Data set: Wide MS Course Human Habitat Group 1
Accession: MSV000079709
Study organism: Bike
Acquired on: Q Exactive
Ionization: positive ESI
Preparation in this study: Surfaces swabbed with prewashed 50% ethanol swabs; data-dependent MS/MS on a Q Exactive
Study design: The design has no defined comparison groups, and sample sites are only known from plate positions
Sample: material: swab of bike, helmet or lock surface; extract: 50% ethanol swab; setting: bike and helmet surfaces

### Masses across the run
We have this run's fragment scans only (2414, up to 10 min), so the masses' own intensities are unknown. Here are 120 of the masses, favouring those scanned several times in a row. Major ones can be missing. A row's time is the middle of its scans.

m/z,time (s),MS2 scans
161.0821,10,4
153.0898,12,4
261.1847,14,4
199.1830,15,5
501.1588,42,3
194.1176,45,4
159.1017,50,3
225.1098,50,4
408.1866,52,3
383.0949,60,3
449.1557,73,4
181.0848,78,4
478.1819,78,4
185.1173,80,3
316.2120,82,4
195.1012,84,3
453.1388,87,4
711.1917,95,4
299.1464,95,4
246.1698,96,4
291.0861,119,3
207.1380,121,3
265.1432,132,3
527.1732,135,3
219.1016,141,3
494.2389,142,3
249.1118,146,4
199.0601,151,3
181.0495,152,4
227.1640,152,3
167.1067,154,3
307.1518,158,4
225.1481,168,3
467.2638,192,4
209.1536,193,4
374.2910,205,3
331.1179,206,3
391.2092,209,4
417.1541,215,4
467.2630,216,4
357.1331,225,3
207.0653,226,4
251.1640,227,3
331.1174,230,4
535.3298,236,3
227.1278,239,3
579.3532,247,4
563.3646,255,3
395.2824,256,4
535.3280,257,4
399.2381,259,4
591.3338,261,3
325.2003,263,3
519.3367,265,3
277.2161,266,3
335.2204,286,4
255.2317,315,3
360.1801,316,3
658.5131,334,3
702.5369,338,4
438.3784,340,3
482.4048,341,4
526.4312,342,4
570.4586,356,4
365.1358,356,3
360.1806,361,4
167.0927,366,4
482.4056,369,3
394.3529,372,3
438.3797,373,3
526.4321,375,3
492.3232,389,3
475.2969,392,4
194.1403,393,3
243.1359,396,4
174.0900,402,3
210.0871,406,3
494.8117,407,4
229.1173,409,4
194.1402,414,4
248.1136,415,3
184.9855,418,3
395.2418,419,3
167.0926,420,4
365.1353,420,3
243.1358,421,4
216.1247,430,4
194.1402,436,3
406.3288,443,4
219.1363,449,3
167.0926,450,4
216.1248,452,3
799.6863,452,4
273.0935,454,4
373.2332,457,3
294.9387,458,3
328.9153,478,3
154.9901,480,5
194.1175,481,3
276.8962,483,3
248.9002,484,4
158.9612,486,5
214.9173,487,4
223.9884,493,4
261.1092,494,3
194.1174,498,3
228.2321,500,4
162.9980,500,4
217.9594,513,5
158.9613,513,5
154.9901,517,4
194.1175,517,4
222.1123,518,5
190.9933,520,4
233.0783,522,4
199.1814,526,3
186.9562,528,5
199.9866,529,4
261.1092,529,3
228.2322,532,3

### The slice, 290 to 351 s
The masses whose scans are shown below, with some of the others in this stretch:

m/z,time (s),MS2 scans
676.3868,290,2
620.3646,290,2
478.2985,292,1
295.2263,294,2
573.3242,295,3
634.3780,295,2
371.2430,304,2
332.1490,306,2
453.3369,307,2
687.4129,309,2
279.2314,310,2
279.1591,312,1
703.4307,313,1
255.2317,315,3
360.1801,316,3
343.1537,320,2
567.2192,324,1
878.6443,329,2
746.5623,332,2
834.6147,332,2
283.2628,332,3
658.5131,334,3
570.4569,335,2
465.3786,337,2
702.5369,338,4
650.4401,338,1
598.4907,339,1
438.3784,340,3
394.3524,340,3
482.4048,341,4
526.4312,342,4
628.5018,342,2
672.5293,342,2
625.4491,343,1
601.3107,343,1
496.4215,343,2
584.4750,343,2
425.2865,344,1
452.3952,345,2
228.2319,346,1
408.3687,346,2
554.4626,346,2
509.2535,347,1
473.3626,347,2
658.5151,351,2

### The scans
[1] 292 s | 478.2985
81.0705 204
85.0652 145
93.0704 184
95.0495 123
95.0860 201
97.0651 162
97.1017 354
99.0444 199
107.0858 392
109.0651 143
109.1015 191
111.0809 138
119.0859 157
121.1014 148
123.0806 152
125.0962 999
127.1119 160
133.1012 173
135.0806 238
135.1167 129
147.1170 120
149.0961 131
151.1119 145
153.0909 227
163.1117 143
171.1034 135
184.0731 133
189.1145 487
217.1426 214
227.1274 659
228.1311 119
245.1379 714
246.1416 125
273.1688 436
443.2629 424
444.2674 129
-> Best ion formula, uncertain: C23H44NO9+.
Assigned peaks: 443.2629 = C23H39O8+ loss of H2O + NH3; 273.1688 = C14H25O5+; 245.1379 = C12H21O5+; 227.1274 = C12H19O4+; 217.1426 = C11H21O4+; 189.1145 = C12H15NO+•; 171.1034 = C12H13N+•; 163.1117 = C11H15O+; 151.1119 = C10H15O+; 147.1170 = C11H15+; 135.1167 = C10H15+; 127.1119 = C8H15O+; 119.0859 = C9H11+; 111.0809 = C7H11O+; 109.1015 = C8H13+; 109.0651 = C7H9O+; 107.0858 = C8H11+; 99.0444 = C5H7O2+; 97.1017 = C7H13+; 97.0651 = C6H9O+; 95.0860 = C7H11+; 95.0495 = C6H7O+; 93.0704 = C7H9+; 85.0652 = C5H9O+; 81.0705 = C6H9+

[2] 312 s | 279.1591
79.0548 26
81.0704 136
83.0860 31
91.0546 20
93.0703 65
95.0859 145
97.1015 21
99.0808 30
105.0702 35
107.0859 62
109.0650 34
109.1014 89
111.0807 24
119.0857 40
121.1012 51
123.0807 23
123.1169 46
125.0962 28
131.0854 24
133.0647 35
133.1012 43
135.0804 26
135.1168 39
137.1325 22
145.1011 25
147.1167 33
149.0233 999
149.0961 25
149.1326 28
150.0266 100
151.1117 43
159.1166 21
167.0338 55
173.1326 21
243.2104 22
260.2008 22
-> C16H23O4+; most likely C16H22O4 as [M+H]+. No structure assigned. Class: Benzene and substituted derivatives.
Possible structures for C16H22O4 [M+H]+ (probability): 16% Dibutyl phthalate, CCCCOC(=O)c1ccccc1C(=O)OCCCC; 5% Diisobutyl phthalate, CC(C)COC(=O)c1ccccc1C(=O)OCC(C)C; 5% Di-tert-butyl phthalate, CC(C)(C)OC(=O)c1ccccc1C(=O)OC(C)(C)C; 4% di-sec-butyl phthalate, CCC(C)OC(=O)c1ccccc1C(=O)OC(C)CC; 70% other
Assigned peaks: 167.0338 = C8H7O4+ loss of C8H16; 151.1117 = C10H15O+ loss of C6H8O3; 149.0233 = C8H5O3+ loss of C8H18O; 123.1169 = C9H15+ loss of C7H8O4; 109.1014 = C8H13+ loss of C8H10O4; 107.0859 = C8H11+ loss of C8H12O4; 95.0859 = C7H11+ loss of C9H12O4; 93.0703 = C7H9+ loss of C9H14O4; 81.0704 = C6H9+ loss of C10H14O4

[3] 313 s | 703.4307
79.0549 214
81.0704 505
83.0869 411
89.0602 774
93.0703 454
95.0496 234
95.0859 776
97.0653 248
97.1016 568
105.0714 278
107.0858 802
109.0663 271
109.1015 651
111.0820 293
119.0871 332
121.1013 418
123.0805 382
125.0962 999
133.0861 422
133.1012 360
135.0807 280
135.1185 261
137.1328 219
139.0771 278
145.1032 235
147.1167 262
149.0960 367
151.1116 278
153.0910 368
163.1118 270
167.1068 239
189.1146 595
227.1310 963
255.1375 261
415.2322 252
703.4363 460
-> Fragments with one fitting formula: 163.1118 C11H15O+, 147.1167 C11H15+, 137.1328 C10H17+, 109.1015 C8H13+, 107.0858 C8H11+, 97.1016 C7H13+, 97.0653 C6H9O+, 95.0859 C7H11+, 95.0496 C6H7O+, 93.0703 C7H9+, 89.0602 C4H9O2+, 81.0704 C6H9+, 79.0549 C6H7+. Commonly read as 89.0602 (polyethylene glycol unit), though other structures fit. No confident formula. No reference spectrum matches.

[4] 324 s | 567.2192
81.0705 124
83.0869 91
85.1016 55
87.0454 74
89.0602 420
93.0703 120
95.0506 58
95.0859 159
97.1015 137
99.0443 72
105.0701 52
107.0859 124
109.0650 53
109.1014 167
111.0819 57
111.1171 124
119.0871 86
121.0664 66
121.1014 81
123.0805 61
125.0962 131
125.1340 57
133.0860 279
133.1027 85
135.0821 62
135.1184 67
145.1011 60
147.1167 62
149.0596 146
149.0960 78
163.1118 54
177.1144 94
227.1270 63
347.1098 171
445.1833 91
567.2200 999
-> C29H36NaO10+; most likely C29H36O10 as [M+Na]+. No structure assigned. Class: Benzene and substituted derivatives. This ion alone may not settle the call.
Assigned peaks: 567.2200 = C29H36NaO10+ (precursor); 445.1833 = C22H30NaO8+ loss of C7H6O2; 347.1098 = C16H20NaO7+; 227.1270 = C12H19O4+; 163.1118 = C11H15O+; 149.0596 = C9H9O2+; 147.1167 = C11H15+; 145.1011 = C11H13+; 111.1171 = C8H15+; 109.1014 = C8H13+; 109.0650 = C7H9O+; 107.0859 = C8H11+; 105.0701 = C8H9+; 99.0443 = C5H7O2+; 97.1015 = C7H13+; 95.0859 = C7H11+; 93.0703 = C7H9+; 89.0602 = C4H9O2+; 85.1016 = C6H13+; 81.0705 = C6H9+

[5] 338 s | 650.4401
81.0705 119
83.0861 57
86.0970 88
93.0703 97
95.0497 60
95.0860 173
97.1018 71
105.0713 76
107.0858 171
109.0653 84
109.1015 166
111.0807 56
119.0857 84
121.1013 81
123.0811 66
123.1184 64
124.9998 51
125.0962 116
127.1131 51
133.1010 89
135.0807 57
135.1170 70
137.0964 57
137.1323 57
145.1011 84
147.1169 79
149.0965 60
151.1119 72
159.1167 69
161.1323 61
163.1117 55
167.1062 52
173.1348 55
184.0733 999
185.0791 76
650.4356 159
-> Best ion formula, uncertain: C33H65NO9P+.
Assigned peaks: 650.4356 = C33H65NO9P+ (precursor); 184.0733 = C5H15NO4P+; 167.1062 = C10H15O2+; 163.1117 = C11H15O+; 161.1323 = C12H17+; 159.1167 = C12H15+; 151.1119 = C10H15O+; 147.1169 = C11H15+; 145.1011 = C11H13+; 137.1323 = C10H17+; 137.0964 = C9H13O+; 135.1170 = C10H15+; 124.9998 = C2H6O4P+; 119.0857 = C9H11+; 111.0807 = C7H11O+; 109.1015 = C8H13+; 109.0653 = C7H9O+; 107.0858 = C8H11+; 97.1018 = C7H13+; 95.0860 = C7H11+; 95.0497 = C6H7O+; 93.0703 = C7H9+; 86.0970 = C5H12N+; 83.0861 = C6H11+; 81.0705 = C6H9+

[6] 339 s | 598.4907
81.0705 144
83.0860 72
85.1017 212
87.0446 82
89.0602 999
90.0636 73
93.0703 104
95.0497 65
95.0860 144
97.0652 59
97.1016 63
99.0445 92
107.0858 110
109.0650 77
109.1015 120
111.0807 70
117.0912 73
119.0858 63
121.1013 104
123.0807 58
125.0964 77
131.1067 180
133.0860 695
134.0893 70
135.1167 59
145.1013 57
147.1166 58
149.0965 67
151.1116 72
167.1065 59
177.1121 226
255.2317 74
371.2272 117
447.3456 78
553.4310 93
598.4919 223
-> Best ion formula, uncertain: C31H68NO9+. A better scan would help confirm this.
Possible structures for C31H64O9 [M+NH4]+ (probability): 24% CCCCCCCCCCCCCCCOCCOCCOCCOCCOCCOCCOCCOCCO; 3% CCCCCCCCCCCCOCCOCCOCCOCCOCCOCCOCCOCCOC(C)C; 73% other
Assigned peaks: 598.4919 = C31H68NO9+ (precursor); 553.4310 = C29H61O9+ loss of C2H7N; 371.2272 = C16H35O9+; 255.2317 = C16H31O2+; 167.1065 = C10H15O2+; 151.1116 = C10H15O+; 147.1166 = C11H15+; 145.1013 = C11H13+; 135.1167 = C10H15+; 131.1067 = C7H15O2+; 119.0858 = C9H11+; 117.0912 = C6H13O2+; 111.0807 = C7H11O+; 109.1015 = C8H13+; 109.0650 = C7H9O+; 107.0858 = C8H11+; 99.0445 = C5H7O2+; 97.1016 = C7H13+; 97.0652 = C6H9O+; 95.0860 = C7H11+; 95.0497 = C6H7O+; 93.0703 = C7H9+; 87.0446 = C4H7O2+; 85.1017 = C6H13+; 83.0860 = C6H11+; 81.0705 = C6H9+

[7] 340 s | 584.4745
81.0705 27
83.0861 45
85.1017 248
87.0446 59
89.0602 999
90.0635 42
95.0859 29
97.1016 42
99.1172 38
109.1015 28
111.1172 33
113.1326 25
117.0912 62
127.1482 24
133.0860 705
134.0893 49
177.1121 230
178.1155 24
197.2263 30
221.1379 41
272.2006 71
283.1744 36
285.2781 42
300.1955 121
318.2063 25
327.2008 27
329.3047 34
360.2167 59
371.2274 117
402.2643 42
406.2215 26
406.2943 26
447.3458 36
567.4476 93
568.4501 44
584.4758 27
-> C30H66NO9+; most likely C30H62O9 as [M+NH4]+. No structure assigned. A better scan would help confirm this.
Possible structures for C30H62O9 [M+NH4]+ (probability): 28% CCCCCCCCCCCCCCOCCOCCOCCOCCOCCOCCOCCOCCO; 72% other
Assigned peaks: 584.4758 = C30H66NO9+ (precursor); 567.4476 = C30H63O9+ loss of NH3; 371.2274 = C16H35O9+; 285.2781 = C18H37O2+; 272.2006 = C18H26NO+; 221.1379 = C10H21O5+; 177.1121 = C8H17O4+; 117.0912 = C6H13O2+; 97.1016 = C7H13+; 89.0602 = C4H9O2+; 87.0446 = C4H7O2+; 85.1017 = C6H13+; 83.0861 = C6H11+

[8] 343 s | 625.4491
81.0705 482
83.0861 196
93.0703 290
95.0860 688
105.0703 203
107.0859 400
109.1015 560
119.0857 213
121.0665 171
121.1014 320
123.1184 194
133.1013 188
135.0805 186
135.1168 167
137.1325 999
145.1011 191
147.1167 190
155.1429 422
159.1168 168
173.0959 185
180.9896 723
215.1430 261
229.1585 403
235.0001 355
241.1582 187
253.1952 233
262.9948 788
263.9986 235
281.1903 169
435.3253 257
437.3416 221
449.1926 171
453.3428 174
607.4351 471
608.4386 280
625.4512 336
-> Fragments with one fitting formula: 159.1168 C12H15+, 147.1167 C11H15+, 145.1011 C11H13+, 137.1325 C10H17+, 135.1168 C10H15+, 119.0857 C9H11+, 109.1015 C8H13+, 107.0859 C8H11+, 105.0703 C8H9+, 95.0860 C7H11+, 93.0703 C7H9+, 83.0861 C6H11+, 81.0705 C6H9+. No confident formula. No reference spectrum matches.

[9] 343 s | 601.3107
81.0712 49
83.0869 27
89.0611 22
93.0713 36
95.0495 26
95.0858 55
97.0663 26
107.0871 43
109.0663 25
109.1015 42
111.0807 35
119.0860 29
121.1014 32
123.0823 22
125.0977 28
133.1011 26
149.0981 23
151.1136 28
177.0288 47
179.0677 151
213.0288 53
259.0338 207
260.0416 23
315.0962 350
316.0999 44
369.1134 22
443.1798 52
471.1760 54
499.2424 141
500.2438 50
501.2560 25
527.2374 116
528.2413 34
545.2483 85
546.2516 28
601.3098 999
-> C28H51NaO10P+; most likely C28H51O10P as [M+Na]+. No structure assigned. A better scan would help confirm this.
Assigned peaks: 601.3098 = C28H51NaO10P+ (precursor); 545.2483 = C24H43NaO10P+ loss of C4H8; 527.2374 = C24H41NaO9P+ loss of C4H10O; 499.2424 = C23H41NaO8P+ loss of C5H10O2; 471.1760 = C20H33NaO9P+ loss of C8H18O; 443.1798 = C19H33NaO8P+ loss of C9H18O2; 315.0962 = C12H21NaO6P+; 259.0338 = C8H13NaO6P+; 213.0288 = C7H11NaO4P+; 179.0677 = C8H12NaO3+; 177.0288 = C4H11NaO4P+; 119.0860 = C9H11+; 111.0807 = C7H11O+; 109.1015 = C8H13+; 95.0858 = C7H11+; 95.0495 = C6H7O+

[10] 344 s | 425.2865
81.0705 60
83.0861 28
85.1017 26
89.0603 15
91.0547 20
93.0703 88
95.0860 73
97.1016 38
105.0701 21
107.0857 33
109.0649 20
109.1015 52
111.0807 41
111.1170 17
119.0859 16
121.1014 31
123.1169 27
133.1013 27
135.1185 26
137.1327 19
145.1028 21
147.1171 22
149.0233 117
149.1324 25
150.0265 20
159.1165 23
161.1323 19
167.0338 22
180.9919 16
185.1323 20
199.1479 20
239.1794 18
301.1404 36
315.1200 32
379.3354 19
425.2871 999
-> Composition C22H42NaO6+; not identified further. This ion alone may not settle the call.
Assigned peaks: 425.2871 = C22H42NaO6+ (precursor); 199.1479 = C15H19+; 185.1323 = C14H17+; 161.1323 = C12H17+; 159.1165 = C12H15+; 149.1324 = C11H17+; 147.1171 = C11H15+; 137.1327 = C10H17+; 123.1169 = C9H15+; 119.0859 = C9H11+; 111.1170 = C8H15+; 111.0807 = C7H11O+; 109.1015 = C8H13+; 109.0649 = C7H9O+; 107.0857 = C8H11+; 105.0701 = C8H9+; 97.1016 = C7H13+; 95.0860 = C7H11+; 93.0703 = C7H9+; 91.0547 = C7H7+; 85.1017 = C6H13+; 83.0861 = C6H11+; 81.0705 = C6H9+

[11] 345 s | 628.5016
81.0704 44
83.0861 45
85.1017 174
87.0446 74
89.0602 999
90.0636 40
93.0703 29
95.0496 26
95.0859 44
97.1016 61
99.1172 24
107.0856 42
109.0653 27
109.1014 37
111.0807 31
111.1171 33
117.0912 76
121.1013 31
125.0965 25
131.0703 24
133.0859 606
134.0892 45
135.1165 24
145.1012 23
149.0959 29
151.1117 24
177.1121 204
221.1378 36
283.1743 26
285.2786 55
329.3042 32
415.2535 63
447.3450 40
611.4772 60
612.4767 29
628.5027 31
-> [M+NH4]+ of C32H66O10; a weak lead is CCCCCCCCCCCCCCOCCOCCOCCOCCOCCOCCOCCOCCOCCO or something close to it. Class: Organooxygen compounds.
Assigned peaks: 628.5027 = C32H70NO10+ (precursor); 415.2535 = C18H39O10+; 285.2786 = C18H37O2+; 177.1121 = C8H17O4+; 117.0912 = C6H13O2+; 107.0856 = C8H11+; 97.1016 = C7H13+; 95.0859 = C7H11+; 89.0602 = C4H9O2+; 87.0446 = C4H7O2+; 85.1017 = C6H13+; 83.0861 = C6H11+; 81.0704 = C6H9+

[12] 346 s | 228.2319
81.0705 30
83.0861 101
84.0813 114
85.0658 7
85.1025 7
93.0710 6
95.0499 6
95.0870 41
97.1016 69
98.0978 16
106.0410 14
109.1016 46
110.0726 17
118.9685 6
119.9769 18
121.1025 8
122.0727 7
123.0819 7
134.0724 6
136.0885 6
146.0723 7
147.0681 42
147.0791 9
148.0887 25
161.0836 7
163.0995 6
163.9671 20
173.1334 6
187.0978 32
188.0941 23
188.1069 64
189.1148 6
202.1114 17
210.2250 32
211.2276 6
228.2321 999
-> C14H30NO+; most likely C14H29NO as [M+H]+. No structure assigned.

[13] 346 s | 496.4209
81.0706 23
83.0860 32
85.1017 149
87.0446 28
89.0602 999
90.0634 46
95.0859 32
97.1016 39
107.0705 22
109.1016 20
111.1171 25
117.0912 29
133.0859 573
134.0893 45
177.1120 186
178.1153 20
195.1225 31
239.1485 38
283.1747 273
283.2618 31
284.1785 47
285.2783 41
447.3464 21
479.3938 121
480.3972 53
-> C26H58NO7+; most likely C26H54O7 as [M+NH4]+. No structure assigned.
Assigned peaks: 479.3938 = C26H55O7+ loss of NH3; 283.1747 = C12H27O7+; 85.1017 = C6H13+

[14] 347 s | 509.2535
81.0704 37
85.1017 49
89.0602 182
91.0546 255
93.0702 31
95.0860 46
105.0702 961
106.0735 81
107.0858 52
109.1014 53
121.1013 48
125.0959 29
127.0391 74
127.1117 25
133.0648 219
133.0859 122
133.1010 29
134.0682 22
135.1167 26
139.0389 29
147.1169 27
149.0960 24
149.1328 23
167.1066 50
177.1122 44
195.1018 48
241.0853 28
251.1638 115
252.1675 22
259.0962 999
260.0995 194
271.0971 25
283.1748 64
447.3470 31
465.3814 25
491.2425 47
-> Fragments with one fitting formula: 127.0391 C6H7O3+, 109.1014 C8H13+, 107.0858 C8H11+, 105.0702 C8H9+, 91.0546 C7H7+, 89.0602 C4H9O2+. Commonly read as 91.0546 (benzyl or tropylium), 89.0602 (polyethylene glycol unit), though other structures fit. No confident formula. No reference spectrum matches.

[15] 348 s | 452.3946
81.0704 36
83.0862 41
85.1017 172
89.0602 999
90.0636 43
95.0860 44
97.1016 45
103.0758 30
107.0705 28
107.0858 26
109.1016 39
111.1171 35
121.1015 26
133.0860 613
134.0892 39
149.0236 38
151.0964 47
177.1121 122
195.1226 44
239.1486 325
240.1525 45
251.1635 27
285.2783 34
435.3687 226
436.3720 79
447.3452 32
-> [M+NH4]+ of C24H50O6; a weak lead is CCCCCCCCCCCCCCOCCOCCOCCOCCOCCO or something close to it. Class: Organooxygen compounds.
Assigned peaks: 435.3687 = C24H51O6+ loss of NH3; 239.1486 = C10H23O6+; 195.1226 = C8H19O5+; 151.0964 = C6H15O4+; 97.1016 = C7H13+; 95.0860 = C7H11+; 85.1017 = C6H13+; 83.0862 = C6H11+

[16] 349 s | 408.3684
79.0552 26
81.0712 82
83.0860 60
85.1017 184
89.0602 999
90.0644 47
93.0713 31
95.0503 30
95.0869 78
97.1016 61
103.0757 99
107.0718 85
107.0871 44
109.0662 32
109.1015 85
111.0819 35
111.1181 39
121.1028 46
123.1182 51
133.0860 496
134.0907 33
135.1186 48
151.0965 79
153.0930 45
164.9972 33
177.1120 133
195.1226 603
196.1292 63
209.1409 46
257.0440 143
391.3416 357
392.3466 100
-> [M+NH4]+ of C22H46O5; a weak lead is 2-[2-[2-(2-tetradecoxyethoxy)ethoxy]ethoxy]ethanol, CCCCCCCCCCCCCCOCCOCCOCCOCCO or something close to it. Class: Organooxygen compounds.
Assigned peaks: 391.3416 = C22H47O5+ loss of NH3; 195.1226 = C8H19O5+; 151.0965 = C6H15O4+; 109.1015 = C8H13+; 103.0757 = C5H11O2+; 97.1016 = C7H13+; 85.1017 = C6H13+; 83.0860 = C6H11+

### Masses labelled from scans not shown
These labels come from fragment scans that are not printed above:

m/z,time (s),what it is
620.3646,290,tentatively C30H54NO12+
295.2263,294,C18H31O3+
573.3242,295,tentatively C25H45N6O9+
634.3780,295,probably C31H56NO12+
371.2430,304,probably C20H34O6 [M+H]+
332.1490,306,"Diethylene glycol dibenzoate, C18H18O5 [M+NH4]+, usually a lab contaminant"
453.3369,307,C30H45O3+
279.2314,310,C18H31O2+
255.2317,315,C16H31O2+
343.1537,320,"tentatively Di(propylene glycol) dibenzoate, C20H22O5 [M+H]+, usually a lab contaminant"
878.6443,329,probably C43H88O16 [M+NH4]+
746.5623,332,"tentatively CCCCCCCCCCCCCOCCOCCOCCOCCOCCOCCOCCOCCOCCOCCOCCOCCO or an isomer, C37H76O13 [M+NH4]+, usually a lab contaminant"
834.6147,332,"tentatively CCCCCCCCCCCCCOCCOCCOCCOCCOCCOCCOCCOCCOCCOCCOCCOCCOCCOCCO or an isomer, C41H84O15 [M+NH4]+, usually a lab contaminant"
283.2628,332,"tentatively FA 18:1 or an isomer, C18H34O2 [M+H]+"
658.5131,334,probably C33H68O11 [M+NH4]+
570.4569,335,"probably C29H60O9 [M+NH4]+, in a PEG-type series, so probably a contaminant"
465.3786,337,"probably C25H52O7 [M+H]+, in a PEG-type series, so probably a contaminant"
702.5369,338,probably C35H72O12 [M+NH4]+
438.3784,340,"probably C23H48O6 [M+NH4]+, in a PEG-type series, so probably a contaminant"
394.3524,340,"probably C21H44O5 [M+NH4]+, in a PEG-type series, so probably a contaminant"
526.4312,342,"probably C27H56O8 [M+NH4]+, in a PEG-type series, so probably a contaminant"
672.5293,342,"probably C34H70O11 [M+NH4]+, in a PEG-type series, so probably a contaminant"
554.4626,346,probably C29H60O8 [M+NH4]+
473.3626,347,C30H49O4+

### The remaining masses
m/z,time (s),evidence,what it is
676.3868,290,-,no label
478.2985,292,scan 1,tentatively C23H44NO9+
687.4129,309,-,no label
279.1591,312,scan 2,probably C16H22O4 [M+H]+
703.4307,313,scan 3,no label
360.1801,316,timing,"probably [M+NH4]+ of the molecule that gives 343.1537 (tentatively Di(propylene glycol) dibenzoate), usually a lab contaminant"
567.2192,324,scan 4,probably C29H36O10 [M+Na]+
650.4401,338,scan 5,tentatively C33H65NO9P+
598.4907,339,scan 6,tentatively C31H68NO9+
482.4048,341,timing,"probably [M+NH4]+ of the molecule that gives 465.3786 (C25H52O7), in a PEG-type series, so probably a contaminant"
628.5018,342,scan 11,"tentatively CCCCCCCCCCCCCCOCCOCCOCCOCCOCCOCCOCCOCCOCCO or an isomer, C32H66O10 [M+NH4]+, usually a lab contaminant"
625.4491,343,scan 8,no label
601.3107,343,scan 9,probably C28H51O10P [M+Na]+
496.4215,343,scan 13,"probably C26H54O7 [M+NH4]+, in a PEG-type series, so probably a contaminant"
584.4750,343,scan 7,"probably C30H62O9 [M+NH4]+, in a PEG-type series, so probably a contaminant"
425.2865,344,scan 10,probably C22H42NaO6+
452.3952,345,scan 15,"tentatively CCCCCCCCCCCCCCOCCOCCOCCOCCOCCO or an isomer, C24H50O6 [M+NH4]+, usually a lab contaminant"
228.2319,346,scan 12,probably C14H29NO [M+H]+
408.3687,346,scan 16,"tentatively 2-[2-[2-(2-tetradecoxyethoxy)ethoxy]ethoxy]ethanol or an isomer, C22H46O5 [M+NH4]+, usually a lab contaminant"
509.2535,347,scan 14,no label
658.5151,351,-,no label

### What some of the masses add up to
- At 320 s, 2 masses probably come from one molecule, tentatively Di(propylene glycol) dibenzoate (C20H22O5), usually a lab contaminant: 343.1537 [M+H]+ and 360.1801 [M+NH4]+.
- At 337 s, 2 masses probably come from one molecule, C25H52O7, in a PEG-type series, so probably a contaminant: 465.3786 [M+H]+ and 482.4048 [M+NH4]+.